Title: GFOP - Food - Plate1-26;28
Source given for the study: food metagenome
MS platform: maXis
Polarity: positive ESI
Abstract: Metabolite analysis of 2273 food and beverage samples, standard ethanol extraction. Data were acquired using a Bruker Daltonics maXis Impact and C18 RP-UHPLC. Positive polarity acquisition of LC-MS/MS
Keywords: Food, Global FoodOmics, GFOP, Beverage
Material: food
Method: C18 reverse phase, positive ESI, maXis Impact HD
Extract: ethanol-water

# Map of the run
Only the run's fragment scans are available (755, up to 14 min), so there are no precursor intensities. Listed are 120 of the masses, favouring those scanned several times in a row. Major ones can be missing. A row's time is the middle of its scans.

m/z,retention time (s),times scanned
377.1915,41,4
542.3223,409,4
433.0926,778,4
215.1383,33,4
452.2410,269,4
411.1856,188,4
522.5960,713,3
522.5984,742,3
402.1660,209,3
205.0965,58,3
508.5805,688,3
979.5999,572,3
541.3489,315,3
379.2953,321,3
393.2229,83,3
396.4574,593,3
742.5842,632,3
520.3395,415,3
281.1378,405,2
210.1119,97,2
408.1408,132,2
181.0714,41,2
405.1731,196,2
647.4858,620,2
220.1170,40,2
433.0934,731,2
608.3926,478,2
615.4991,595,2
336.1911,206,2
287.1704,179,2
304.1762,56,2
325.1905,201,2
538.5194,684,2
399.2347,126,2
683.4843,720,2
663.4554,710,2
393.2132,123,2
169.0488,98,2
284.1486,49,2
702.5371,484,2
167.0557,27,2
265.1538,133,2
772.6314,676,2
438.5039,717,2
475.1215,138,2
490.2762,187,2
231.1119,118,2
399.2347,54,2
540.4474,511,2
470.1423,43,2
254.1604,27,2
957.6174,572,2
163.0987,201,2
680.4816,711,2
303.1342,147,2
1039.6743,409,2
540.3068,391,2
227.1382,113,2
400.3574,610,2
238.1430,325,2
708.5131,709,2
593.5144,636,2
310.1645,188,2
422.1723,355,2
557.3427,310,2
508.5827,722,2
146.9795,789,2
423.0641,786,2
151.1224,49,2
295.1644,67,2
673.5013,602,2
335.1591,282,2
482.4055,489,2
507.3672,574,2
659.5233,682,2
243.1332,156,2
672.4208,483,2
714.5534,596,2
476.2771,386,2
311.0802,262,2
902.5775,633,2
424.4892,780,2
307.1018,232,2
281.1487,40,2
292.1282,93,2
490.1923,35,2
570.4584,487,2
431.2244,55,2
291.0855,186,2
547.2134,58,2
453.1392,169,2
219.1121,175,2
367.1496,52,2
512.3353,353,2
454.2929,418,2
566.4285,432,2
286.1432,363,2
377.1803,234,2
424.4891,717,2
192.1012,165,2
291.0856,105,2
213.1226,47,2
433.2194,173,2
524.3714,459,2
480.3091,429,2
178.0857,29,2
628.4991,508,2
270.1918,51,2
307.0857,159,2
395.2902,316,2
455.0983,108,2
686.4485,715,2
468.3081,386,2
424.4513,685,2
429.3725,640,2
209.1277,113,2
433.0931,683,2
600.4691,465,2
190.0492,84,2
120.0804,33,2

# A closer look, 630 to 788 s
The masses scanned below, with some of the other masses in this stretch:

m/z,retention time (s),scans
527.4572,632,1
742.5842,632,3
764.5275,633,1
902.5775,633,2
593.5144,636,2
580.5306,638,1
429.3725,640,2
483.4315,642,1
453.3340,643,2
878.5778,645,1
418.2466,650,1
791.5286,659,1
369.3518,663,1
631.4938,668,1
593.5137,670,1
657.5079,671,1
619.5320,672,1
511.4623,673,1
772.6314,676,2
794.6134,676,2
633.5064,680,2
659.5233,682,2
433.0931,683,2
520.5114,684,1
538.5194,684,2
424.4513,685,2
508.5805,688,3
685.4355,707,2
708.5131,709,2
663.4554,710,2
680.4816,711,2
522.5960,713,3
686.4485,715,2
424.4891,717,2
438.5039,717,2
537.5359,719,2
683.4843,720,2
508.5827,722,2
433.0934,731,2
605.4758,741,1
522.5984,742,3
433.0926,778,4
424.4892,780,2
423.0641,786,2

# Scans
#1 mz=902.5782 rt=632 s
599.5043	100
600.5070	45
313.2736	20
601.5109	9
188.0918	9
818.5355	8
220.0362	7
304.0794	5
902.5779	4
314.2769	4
Ion C47H85NO13P+, likely [M+H]+ of C47H84NO13P; structure open. Estimated probability 0.96.
Structure candidates for C47H84NO13P [M+H]+, most likely first: CCCCCC=CCC=CCCCCCCCC(=O)OCC(COP(=O)(O)OCCNCC1(O)OCC(O)C(O)C1O)OC(=O)CCCCCCCC=CCC=CCCCCC (in silico): 0.22 | other: 0.78
Peak formulas, by exact mass: 188.0918: C8H14NO4+ | 220.0362: C7H11NO5P+ | 313.2736: C19H37O3+ | 599.5043: C39H67O4+ | 902.5779: C47H85NO13P+ (precursor)

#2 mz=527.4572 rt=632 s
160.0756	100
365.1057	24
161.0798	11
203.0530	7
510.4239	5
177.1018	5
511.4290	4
[M+H]+ of N-lignoceroyl-5-hydroxytryptamide (C34H58N2O2); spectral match. C(CCCCC)CCCCCCCCCCCCCCCCCC(=O)NCCc1c[nH]c2ccc(O)cc12 Branching and double-bond position are not determined by this spectrum.
Peak formulas, by exact mass: 160.0756: C10H10NO+ | 177.1018: C10H13N2O+

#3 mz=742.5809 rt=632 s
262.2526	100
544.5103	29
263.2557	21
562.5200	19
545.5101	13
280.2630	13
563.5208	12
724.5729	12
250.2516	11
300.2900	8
Ion C42H80NO9+, likely [M+H]+ of C42H79NO9; structure open. Estimated probability 1.00.
Peak formulas, by exact mass: 250.2516: C17H32N+ | 262.2526: C18H32N+ | 280.2630: C18H34NO+ | 300.2900: C18H38NO2+ | 544.5103: C36H66NO2+ | 562.5200: C36H68NO3+ | 563.5208: C40H67O+ | 724.5729: C42H78NO8+ loss of H2O

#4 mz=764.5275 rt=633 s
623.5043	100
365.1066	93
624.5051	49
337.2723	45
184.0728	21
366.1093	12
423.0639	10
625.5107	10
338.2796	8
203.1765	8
Ion formula C43H75NO8P+; adduct and structure open. Estimated probability 1.00. Likely class: Glycerophospholipids.
Peak formulas, by exact mass: 184.0728: C5H15NO4P+ | 337.2723: C21H37O3+ | 338.2796: C17H41NO3P+ | 623.5043: C41H67O4+

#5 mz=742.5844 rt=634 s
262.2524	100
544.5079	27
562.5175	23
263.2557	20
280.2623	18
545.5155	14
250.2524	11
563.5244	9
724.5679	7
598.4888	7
Ion C42H80NO9+, likely [M+H]+ of C42H79NO9; structure open. Estimated probability 0.98.
Peak formulas, by exact mass: 250.2524: C17H32N+ | 262.2524: C18H32N+ | 280.2623: C18H34NO+ | 544.5079: C36H66NO2+ | 562.5175: C36H68NO3+ | 724.5679: C42H78NO8+ loss of H2O

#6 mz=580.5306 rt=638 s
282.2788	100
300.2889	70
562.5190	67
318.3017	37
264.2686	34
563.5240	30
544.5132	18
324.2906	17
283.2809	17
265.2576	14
Ion C36H70NO4+, likely [M+H]+ of C36H69NO4; structure open. Estimated probability 0.98.
Peak formulas, by exact mass: 264.2686: C18H34N+ | 282.2788: C18H36NO+ | 300.2889: C18H38NO2+ | 318.3017: C18H40NO3+ | 324.2906: C20H38NO2+ | 562.5190: C36H68NO3+ loss of H2O

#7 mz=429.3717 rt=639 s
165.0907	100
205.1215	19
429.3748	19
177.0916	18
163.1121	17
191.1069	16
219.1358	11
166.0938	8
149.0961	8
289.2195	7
Ion formula C29H49O2+; adduct and structure open. Estimated probability 0.99. Likely class: Prenol lipids.
Structure candidates, most likely first: Cc1c(C)c2c(c(C)c1O)C=CC(C)(CCCC(C)CCCC(C)CCCC(C)C)O2 as [M+H]+: 0.12 | Tocopherylquinone, CC1=C(C)C(=O)C(CCC(C)(O)CCCC(C)CCCC(C)CCCC(C)C)=C(C)C1=O as [M+H-H2O]+: 0.09 | Cc1c(C)c2c(c(C)c1O)CCC(C)(CCCC(C)CCCC(C)CCCC(C)(C)O)O2 as [M+H-H2O]+: 0.04 | 13-hydroxy-alpha-tocopherol, Cc1c(C)c2c(c(C)c1O)CCC(C)(CCCC(C)CCCC(C)CCCC(C)CO)O2 as [M+H-H2O]+: 0.03 | other: 0.72
Peak formulas, by exact mass: 149.0961: C10H13O+ | 163.1121: C11H15O+ | 165.0907: C10H13O2+ | 177.0916: C11H13O2+ | 191.1069: C12H15O2+ | 205.1215: C13H17O2+ | 219.1358: C14H19O2+ | 429.3748: C29H49O2+ (precursor)

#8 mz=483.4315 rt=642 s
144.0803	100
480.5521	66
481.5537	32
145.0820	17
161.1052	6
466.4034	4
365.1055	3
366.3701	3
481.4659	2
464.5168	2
Ion formula C32H55N2O+; adduct and structure open. A better scan would help confirm this. Much of the strong signal is not assigned to this ion.

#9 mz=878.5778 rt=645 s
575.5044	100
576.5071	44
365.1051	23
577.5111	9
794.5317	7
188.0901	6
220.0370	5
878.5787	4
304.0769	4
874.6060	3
[M+H]+ of C45H84NO13P; a weak lead is CCCCCC=CCC=CCCCCCCCC(=O)OC(COC(=O)CCCCCCCCCCCCCCC)COP(=O)(O)OCCNCC1(O)OCC(O)C(O)C1O or something close to it. Estimated probability 0.59.
Peak formulas, by exact mass: 188.0901: C8H14NO4+ | 575.5044: C37H67O4+ | 794.5317: C44H77NO9P+ | 878.5787: C45H85NO13P+ (precursor)

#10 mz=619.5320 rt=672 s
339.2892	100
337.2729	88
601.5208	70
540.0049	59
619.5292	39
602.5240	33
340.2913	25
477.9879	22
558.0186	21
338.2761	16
Ion C39H71O5+, likely [M+H]+ of C39H70O5; structure open. Estimated probability 1.00.
Peak formulas, by exact mass: 337.2729: C21H37O3+ | 339.2892: C21H39O3+ | 601.5208: C39H69O4+ loss of H2O | 619.5292: C39H71O5+ (precursor)

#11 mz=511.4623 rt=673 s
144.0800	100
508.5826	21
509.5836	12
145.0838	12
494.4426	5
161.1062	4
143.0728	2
Level 2: tryptamine-C24:0 | C34H58N2O | [M+H]+ | C(CCCCCCCCCCC)CCCCCCCCCCCC(=O)NCCc1c[nH]c2ccccc12 The spectrum does not place double bonds or branches.
Peak formulas, by exact mass: 144.0800: C10H10N+ | 161.1062: C10H13N2+

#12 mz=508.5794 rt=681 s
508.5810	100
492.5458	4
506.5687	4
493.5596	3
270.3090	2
Ion formula C35H74N+; adduct and structure open. Estimated probability 0.93. Likely class: Organonitrogen compounds.
Structure candidates, most likely first: heptadecyl-hexadecyl-dimethylazanium, CCCCCCCCCCCCCCCCC[N+](C)(C)CCCCCCCCCCCCCCCC as [M]+: 0.05 | dotriacontyl(trimethyl)azanium, CCCCCCCCCCCCCCCCCCCCCCCCCCCCCCCC[N+](C)(C)C as [M]+: 0.04 | N-heptadecyl-N-methylheptadecan-1-amine, CCCCCCCCCCCCCCCCCN(C)CCCCCCCCCCCCCCCCC as [M+H]+: 0.03 | other: 0.88
Peak formulas, by exact mass: 492.5458: C34H70N+ loss of CH4 | 508.5810: C35H74N+ (precursor)

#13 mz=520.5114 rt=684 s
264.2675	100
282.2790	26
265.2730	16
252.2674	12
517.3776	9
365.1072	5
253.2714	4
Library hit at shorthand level: Cer 18:1;O2/16:0 | C34H67NO3 | [M+H-H2O]+.
Peak formulas, by exact mass: 252.2674: C17H34N+ | 264.2675: C18H34N+ | 282.2790: C18H36NO+

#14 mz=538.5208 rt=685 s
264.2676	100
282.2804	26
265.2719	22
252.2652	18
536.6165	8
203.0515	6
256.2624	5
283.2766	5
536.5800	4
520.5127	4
Elutes with scan 13, and together they fit one molecule, C34H67NO3, as [M+H-H2O]+ there and [M+H]+ here. Level 3: Cer 18:1;O2/16:0 | C34H67NO3 | [M+H]+.
Peak formulas, by exact mass: 256.2624: C16H34NO+ | 264.2676: C18H34N+ | 282.2804: C18H36NO+

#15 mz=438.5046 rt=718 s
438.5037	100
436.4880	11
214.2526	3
Tentative composition C30H64N+.

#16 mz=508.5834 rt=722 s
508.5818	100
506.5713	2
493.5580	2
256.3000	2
Ion formula C35H74N+; adduct and structure open. Estimated probability 0.96.
Structure candidates, most likely first: dimethyl-octadecyl-pentadecylazanium, CCCCCCCCCCCCCCCCCC[N+](C)(C)CCCCCCCCCCCCCCC as [M]+: 0.21 | N-hexadecyl-N-methyloctadecan-1-amine, CCCCCCCCCCCCCCCCCCN(C)CCCCCCCCCCCCCCCC as [M+H]+: 0.07 | other: 0.72
Peak formulas, by exact mass: 256.3000: C17H38N+ | 508.5818: C35H74N+ (precursor)

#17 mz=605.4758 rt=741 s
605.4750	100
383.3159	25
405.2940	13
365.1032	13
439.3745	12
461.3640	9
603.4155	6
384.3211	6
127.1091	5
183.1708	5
Ion C35H66NaO6+, likely [M+Na]+ of C35H66O6; structure open. Estimated probability 0.97.
Peak formulas, by exact mass: 383.3159: C23H43O4+ | 405.2940: C23H42NaO4+ | 605.4750: C35H66NaO6+ (precursor)

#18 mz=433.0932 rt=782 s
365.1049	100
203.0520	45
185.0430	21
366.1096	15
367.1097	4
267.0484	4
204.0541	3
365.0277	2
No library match. Formula candidates: C19H22NaO8S+, score 0.14.

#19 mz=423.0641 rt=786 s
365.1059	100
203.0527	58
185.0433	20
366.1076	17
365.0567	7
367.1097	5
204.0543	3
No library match. Formula candidates: C14H21ClNaO11+, score 0.10.

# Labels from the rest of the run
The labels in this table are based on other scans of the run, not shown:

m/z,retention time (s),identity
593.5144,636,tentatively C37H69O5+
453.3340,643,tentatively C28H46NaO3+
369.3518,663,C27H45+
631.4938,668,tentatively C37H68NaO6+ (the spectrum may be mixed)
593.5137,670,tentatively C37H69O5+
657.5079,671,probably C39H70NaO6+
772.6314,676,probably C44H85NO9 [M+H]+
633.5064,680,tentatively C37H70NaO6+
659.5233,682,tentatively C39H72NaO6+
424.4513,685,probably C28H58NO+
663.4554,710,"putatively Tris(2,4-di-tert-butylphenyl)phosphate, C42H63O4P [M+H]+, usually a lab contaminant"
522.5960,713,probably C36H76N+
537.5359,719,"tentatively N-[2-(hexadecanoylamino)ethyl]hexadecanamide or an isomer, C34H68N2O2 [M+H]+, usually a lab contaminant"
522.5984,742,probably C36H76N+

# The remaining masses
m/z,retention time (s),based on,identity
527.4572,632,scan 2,"putatively N-lignoceroyl-5-hydroxytryptamide or an isomer, C34H58N2O2 [M+H]+"
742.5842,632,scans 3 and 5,probably C42H79NO9 [M+H]+
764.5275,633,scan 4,C43H75NO8P+
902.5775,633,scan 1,probably C47H84NO13P [M+H]+
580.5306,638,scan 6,probably C36H69NO4 [M+H]+
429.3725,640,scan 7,C29H49O2+
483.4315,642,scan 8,probably C32H55N2O+ (the spectrum may be mixed)
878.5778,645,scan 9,"tentatively CCCCCC=CCC=CCCCCCCCC(=O)OC(COC(=O)CCCCCCCCCCCCCCC)COP(=O)(O)OCCNCC1(O)OCC(O)C(O)C1O or an isomer, C45H84NO13P [M+H]+"
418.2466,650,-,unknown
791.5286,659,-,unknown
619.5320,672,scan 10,probably C39H70O5 [M+H]+
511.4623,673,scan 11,"putatively tryptamine-C24:0 or an isomer, C34H58N2O [M+H]+"
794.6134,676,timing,probably [M+Na]+ of the molecule that gives 772.6314 (C44H85NO9)
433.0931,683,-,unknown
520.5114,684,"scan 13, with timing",probably [M+H-H2O]+ of the molecule that gives 538.5194 (Cer 18:1;O2/16:0)
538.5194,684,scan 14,"Cer 18:1;O2/16:0, C34H67NO3 [M+H]+"
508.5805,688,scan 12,C35H74N+
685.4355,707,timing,"probably [M+Na]+ of the molecule that gives 663.4554 (putatively Tris(2,4-di-tert-butylphenyl)phosphate), usually a lab contaminant"
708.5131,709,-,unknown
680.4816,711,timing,"probably [M+NH4]+ of the molecule that gives 663.4554 (putatively Tris(2,4-di-tert-butylphenyl)phosphate), usually a lab contaminant"
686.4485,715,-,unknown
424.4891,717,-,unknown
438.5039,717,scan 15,tentatively C30H64N+
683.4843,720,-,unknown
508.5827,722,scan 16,C35H74N+
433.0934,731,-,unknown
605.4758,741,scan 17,probably C35H66O6 [M+Na]+
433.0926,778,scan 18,unknown
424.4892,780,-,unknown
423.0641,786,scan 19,unknown

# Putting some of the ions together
- At 676 s, 2 masses probably come from one molecule, C44H85NO9: 772.6314 [M+H]+ and 794.6134 [M+Na]+.
- At 684 s, 2 masses probably come from one molecule, Cer 18:1;O2/16:0 (C34H67NO3): 538.5194 [M+H]+ and 520.5114 [M+H-H2O]+.
- At 710 s, 3 masses probably come from one molecule, putatively Tris(2,4-di-tert-butylphenyl)phosphate (C42H63O4P), usually a lab contaminant: 663.4554 [M+H]+, 685.4355 [M+Na]+ and 680.4816 [M+NH4]+.